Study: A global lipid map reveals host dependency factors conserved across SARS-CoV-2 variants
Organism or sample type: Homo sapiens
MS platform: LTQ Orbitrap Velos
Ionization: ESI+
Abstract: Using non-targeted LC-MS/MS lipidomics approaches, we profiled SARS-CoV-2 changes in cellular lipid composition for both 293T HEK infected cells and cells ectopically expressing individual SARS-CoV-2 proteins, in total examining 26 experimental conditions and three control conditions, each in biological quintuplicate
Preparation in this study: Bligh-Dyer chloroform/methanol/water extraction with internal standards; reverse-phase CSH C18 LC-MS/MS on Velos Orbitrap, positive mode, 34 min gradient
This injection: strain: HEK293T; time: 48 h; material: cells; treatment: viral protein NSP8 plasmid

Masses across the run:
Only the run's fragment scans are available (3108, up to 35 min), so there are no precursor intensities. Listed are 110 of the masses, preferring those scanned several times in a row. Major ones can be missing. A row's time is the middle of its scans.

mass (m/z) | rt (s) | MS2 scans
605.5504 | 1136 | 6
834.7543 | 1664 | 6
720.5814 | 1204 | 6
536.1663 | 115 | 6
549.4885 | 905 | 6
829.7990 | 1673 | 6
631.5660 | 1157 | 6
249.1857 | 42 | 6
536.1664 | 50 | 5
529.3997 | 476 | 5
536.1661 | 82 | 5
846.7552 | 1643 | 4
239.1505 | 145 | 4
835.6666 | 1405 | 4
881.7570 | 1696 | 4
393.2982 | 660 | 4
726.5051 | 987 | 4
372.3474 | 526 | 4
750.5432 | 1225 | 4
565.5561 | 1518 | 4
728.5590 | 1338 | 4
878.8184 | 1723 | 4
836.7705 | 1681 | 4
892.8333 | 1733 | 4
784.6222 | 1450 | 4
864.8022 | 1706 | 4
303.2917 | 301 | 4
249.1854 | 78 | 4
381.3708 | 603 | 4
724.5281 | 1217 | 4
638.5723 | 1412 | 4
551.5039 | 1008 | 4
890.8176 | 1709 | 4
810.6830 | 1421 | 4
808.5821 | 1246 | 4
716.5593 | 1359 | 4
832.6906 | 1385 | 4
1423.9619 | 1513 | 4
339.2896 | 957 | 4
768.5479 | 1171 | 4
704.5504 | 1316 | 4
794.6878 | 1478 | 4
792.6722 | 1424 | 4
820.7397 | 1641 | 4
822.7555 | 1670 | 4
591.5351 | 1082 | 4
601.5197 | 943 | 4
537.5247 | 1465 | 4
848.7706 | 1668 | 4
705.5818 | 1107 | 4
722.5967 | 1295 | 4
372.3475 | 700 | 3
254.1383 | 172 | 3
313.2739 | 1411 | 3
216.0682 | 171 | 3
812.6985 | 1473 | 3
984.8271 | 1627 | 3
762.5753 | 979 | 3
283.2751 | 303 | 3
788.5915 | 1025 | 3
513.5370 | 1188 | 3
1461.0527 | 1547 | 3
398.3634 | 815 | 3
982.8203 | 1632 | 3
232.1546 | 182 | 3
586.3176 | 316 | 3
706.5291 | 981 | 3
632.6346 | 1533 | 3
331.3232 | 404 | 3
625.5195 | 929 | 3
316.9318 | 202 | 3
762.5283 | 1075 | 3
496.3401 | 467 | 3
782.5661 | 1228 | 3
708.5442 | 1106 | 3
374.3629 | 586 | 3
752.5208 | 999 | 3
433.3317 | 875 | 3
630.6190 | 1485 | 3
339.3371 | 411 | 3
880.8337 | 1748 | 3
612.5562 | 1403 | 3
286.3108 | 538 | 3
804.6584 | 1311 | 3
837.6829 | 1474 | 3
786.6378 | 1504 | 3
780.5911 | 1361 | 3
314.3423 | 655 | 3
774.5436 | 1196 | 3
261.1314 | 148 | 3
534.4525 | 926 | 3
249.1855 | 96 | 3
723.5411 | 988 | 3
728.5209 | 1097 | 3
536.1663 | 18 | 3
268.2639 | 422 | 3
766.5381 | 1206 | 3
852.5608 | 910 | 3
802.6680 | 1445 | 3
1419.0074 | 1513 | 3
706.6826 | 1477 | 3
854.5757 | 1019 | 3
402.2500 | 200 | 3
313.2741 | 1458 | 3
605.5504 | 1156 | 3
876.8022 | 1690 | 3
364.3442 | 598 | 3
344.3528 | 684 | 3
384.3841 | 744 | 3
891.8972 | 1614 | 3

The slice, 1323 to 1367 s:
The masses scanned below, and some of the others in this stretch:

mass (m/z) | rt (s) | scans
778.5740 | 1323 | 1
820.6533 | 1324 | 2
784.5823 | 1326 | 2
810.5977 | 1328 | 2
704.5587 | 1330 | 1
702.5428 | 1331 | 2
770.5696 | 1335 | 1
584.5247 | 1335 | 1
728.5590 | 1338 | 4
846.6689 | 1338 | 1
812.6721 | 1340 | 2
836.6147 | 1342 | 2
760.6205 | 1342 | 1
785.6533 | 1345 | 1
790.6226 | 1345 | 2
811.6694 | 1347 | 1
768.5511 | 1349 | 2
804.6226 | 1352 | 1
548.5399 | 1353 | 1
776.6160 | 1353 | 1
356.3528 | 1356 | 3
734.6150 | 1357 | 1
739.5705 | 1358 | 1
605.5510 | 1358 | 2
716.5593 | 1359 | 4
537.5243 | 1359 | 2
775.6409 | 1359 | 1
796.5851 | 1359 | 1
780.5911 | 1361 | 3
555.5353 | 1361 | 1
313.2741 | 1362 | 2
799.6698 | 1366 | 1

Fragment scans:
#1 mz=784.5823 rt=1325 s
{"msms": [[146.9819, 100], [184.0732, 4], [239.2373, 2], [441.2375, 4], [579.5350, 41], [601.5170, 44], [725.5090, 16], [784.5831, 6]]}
Tentative composition C42H84NNaO8P+.

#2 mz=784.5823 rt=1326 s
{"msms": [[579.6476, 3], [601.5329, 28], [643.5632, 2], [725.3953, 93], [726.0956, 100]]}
Tentative composition C42H84NNaO8P+. This scan alone may not settle the call. Some main peaks are unassigned, so the spectrum may be mixed.

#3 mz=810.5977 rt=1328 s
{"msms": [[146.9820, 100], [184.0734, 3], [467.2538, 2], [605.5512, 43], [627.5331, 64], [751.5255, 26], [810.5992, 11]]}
The ion is C44H86NNaO8P+. This scan alone may not settle the call.

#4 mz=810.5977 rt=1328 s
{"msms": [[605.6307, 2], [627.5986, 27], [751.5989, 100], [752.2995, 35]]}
The ion is C44H86NNaO8P+. This scan alone may not settle the call.

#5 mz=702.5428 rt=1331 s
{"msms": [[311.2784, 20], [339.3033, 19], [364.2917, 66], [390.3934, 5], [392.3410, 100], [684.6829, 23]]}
The ion is C39H77NO7P+. This scan alone may not settle the call.

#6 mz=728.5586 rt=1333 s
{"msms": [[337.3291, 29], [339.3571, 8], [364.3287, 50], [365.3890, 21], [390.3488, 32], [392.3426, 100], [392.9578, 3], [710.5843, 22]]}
Tentative composition C41H79NO7P+. This scan alone may not settle the call.

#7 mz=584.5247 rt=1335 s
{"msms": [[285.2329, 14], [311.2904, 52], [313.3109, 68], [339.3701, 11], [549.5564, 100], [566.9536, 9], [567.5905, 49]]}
Tentative composition C35H70NO5+. Some main peaks are unassigned, so the spectrum may be mixed.

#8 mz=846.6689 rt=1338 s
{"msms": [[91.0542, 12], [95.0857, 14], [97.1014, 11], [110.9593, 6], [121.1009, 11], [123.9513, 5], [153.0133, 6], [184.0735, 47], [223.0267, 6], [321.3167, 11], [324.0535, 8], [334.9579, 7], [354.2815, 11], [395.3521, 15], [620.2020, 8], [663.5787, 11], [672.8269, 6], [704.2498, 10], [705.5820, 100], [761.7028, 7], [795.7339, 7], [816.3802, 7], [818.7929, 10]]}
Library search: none. No formula scored well. Low-mass fragments fit 121.1009 C9H13+, 97.1014 C7H13+, 95.0857 C7H11+, 91.0542 C7H7+.

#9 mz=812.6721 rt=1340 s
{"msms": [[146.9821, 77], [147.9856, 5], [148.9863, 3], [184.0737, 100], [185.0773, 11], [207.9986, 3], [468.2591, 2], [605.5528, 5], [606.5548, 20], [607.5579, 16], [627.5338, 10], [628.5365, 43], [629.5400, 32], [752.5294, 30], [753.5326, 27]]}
Tentative composition C47H92N2O6P+. What was isolated is the M+1 isotope of that ion.

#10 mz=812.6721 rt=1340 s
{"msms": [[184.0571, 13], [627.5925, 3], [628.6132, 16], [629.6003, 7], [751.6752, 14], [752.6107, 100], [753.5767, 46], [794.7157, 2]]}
A weak lead: SM 42:3;O2, C47H91N2O6P, [M+H]+. What was isolated is the M+1 isotope of that ion.

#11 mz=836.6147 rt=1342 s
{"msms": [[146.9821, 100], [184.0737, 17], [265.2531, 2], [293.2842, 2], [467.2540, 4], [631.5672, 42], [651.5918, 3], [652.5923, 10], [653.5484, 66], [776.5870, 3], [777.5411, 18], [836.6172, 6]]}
Likely formula C46H88NO8P ([M+Na]+, ion C46H88NNaO8P+). Class: Glycerophospholipids. This scan alone may not settle the call.

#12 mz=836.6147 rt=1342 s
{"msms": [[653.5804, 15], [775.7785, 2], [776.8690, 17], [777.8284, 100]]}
Tentative composition C46H88NNaO8P+. This scan alone may not settle the call. Some main peaks are unassigned, so the spectrum may be mixed.

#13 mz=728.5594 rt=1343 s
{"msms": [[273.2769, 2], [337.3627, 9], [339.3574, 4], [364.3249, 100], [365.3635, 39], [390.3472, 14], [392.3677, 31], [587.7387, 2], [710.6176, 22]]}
Tentative composition C41H79NO7P+. This scan alone may not settle the call.

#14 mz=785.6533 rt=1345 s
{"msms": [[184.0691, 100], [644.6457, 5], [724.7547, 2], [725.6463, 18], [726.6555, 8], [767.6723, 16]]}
Tentative composition C45H90N2O6P+. This scan alone may not settle the call.

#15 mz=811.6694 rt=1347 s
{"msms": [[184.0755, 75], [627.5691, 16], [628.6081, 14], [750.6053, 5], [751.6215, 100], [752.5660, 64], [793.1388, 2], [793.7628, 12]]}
The ion is C47H92N2O6P+. This scan alone may not settle the call.

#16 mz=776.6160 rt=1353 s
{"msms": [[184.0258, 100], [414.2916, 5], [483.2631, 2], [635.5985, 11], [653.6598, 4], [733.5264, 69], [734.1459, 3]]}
Tentative composition C43H87NO8P+.

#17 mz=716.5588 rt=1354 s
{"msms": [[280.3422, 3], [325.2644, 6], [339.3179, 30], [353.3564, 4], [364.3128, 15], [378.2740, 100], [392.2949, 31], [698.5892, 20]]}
Tentative composition C40H79NO7P+. This scan alone may not settle the call.

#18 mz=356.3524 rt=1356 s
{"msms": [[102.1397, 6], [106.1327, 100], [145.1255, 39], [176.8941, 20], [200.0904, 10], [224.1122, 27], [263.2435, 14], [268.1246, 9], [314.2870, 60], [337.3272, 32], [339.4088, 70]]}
Tentative composition C22H46NO2+. Some main peaks are unassigned, so the spectrum may be mixed.

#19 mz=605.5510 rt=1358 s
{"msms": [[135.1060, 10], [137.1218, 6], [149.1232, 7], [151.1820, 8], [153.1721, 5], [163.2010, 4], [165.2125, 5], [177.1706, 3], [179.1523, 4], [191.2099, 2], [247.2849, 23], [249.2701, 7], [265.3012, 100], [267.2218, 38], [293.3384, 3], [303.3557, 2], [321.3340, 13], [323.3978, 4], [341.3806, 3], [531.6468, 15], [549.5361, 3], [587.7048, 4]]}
Tentative composition C39H73O4+. This scan alone may not settle the call. Some main peaks are unassigned, so the spectrum may be mixed.

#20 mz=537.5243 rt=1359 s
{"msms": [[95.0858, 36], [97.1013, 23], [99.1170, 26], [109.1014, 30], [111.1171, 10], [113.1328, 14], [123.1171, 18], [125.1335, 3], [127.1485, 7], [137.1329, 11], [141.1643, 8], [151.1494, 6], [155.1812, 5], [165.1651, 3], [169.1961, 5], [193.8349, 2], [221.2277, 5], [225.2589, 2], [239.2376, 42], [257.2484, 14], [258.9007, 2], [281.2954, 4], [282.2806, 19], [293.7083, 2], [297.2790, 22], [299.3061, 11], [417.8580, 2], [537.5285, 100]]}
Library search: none. Tentative formulas, best first: C35H69O3+, score 0.78. If right, neutral C35H68O3, [M+H]+. Low-mass fragments fit 123.1171 C9H15+, 109.1014 C8H13+, 99.1170 C7H15+, 97.1013 C7H13+, 95.0858 C7H11+.

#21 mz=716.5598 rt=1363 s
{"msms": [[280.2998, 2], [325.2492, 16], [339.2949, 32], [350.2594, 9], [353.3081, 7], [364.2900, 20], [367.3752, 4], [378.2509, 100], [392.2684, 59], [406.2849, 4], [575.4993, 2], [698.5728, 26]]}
Tentative composition C40H79NO7P+.

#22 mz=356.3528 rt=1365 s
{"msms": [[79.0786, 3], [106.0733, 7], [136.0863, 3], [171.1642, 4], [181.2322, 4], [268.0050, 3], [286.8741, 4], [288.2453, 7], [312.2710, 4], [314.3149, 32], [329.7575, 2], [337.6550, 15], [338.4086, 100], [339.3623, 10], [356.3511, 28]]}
Tentative composition C22H46NO2+. Some main peaks are unassigned, so the spectrum may be mixed.

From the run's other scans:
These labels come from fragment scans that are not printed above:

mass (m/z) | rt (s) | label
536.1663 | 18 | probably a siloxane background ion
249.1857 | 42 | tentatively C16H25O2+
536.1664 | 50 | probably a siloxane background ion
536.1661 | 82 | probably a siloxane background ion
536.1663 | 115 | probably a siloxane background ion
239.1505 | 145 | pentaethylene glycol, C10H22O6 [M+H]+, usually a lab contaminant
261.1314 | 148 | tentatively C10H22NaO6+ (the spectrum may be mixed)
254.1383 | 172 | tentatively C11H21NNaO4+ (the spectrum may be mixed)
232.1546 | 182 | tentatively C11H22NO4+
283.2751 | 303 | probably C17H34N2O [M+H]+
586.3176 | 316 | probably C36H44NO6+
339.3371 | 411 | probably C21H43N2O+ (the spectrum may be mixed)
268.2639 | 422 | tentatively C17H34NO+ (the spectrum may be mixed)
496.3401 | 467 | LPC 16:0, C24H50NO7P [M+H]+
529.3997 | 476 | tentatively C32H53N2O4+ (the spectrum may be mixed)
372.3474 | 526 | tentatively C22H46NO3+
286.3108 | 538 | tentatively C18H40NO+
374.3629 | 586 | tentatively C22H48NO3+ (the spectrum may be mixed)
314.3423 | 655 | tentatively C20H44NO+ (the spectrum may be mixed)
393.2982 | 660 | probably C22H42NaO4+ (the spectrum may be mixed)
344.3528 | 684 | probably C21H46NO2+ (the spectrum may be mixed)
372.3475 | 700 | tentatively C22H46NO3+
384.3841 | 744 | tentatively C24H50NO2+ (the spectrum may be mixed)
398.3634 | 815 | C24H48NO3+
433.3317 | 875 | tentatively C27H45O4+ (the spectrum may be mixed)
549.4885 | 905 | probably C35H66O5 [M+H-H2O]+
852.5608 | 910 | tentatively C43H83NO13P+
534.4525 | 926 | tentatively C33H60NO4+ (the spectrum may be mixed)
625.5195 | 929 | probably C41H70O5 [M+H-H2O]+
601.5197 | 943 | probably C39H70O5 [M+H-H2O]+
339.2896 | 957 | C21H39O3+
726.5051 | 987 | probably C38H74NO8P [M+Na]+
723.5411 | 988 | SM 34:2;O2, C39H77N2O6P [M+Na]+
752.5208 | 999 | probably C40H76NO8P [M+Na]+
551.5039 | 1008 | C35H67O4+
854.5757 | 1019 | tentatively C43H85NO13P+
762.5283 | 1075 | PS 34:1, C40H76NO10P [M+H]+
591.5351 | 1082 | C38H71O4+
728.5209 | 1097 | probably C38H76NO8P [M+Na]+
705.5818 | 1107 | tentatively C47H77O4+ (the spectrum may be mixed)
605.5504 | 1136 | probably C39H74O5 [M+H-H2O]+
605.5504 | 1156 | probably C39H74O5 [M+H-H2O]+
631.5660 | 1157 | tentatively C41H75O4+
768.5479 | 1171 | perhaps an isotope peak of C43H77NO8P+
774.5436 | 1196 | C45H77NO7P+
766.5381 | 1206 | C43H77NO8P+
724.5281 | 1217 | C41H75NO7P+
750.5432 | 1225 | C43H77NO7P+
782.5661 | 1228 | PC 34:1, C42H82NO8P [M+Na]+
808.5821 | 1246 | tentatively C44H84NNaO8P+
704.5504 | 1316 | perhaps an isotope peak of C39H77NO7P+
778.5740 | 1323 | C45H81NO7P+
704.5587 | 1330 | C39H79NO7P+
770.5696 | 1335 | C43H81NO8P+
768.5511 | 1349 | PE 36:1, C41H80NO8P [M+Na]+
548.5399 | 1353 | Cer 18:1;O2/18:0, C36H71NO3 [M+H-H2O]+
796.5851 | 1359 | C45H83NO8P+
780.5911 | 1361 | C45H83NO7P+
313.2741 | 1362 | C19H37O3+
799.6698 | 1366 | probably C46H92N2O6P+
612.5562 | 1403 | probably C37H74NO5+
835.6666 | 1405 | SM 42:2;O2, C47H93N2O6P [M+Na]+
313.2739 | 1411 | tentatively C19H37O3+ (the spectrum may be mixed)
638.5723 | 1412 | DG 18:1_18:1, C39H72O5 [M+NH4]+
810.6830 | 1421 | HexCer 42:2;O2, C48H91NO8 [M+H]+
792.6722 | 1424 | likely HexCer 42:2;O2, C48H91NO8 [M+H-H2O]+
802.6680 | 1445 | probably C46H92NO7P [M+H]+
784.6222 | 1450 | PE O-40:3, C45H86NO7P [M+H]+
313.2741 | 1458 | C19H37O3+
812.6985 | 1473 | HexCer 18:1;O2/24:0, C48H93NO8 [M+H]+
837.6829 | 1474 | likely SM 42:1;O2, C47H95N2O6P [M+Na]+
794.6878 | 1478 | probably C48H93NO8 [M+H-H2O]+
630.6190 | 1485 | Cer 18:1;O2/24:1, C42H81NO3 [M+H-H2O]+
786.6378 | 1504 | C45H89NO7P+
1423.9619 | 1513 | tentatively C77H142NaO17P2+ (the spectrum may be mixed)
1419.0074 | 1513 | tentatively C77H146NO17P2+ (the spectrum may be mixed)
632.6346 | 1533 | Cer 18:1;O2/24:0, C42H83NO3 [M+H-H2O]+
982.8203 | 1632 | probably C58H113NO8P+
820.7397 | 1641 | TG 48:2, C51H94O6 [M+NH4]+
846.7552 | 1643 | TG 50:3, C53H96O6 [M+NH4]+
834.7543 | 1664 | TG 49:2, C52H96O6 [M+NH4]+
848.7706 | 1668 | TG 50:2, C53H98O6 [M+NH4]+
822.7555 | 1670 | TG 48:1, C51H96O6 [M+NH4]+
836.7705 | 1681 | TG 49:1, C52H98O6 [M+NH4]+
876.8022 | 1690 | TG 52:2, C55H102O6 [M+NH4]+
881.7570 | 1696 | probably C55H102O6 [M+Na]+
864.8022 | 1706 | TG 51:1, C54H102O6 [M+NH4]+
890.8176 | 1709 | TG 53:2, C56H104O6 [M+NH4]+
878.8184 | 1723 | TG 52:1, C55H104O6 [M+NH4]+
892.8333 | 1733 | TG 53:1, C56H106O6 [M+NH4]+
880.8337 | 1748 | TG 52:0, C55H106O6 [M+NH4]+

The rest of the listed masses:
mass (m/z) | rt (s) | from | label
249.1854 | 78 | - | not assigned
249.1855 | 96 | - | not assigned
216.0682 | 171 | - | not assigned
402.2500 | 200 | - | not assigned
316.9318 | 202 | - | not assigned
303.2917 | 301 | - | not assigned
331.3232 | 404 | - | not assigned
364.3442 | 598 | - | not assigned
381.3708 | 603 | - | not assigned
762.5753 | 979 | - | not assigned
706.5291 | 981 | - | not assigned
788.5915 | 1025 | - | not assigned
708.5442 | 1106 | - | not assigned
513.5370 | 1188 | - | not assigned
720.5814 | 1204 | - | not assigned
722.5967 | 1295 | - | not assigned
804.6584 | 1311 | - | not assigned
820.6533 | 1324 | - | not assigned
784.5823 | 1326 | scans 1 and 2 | tentatively C42H84NNaO8P+
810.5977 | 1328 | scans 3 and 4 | probably C44H86NNaO8P+
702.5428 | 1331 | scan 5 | probably C39H77NO7P+
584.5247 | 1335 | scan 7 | tentatively C35H70NO5+ (the spectrum may be mixed)
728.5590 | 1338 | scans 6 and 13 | tentatively C41H79NO7P+
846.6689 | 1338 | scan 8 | not assigned
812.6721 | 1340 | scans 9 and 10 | perhaps an isotope peak of C47H92N2O6P+
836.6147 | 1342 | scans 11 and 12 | probably C46H88NO8P [M+Na]+
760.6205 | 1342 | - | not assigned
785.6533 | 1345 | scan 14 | tentatively C45H90N2O6P+
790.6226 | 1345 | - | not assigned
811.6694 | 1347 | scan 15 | probably C47H92N2O6P+
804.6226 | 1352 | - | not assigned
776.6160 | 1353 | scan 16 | tentatively C43H87NO8P+
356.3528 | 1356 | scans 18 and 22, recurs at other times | tentatively C22H46NO2+ (the spectrum may be mixed) (perhaps background, or a peak's tail)
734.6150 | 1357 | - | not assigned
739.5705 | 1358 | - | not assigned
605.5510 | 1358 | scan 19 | tentatively C39H73O4+ (the spectrum may be mixed)
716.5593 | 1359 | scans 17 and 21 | tentatively C40H79NO7P+
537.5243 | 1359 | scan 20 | not assigned
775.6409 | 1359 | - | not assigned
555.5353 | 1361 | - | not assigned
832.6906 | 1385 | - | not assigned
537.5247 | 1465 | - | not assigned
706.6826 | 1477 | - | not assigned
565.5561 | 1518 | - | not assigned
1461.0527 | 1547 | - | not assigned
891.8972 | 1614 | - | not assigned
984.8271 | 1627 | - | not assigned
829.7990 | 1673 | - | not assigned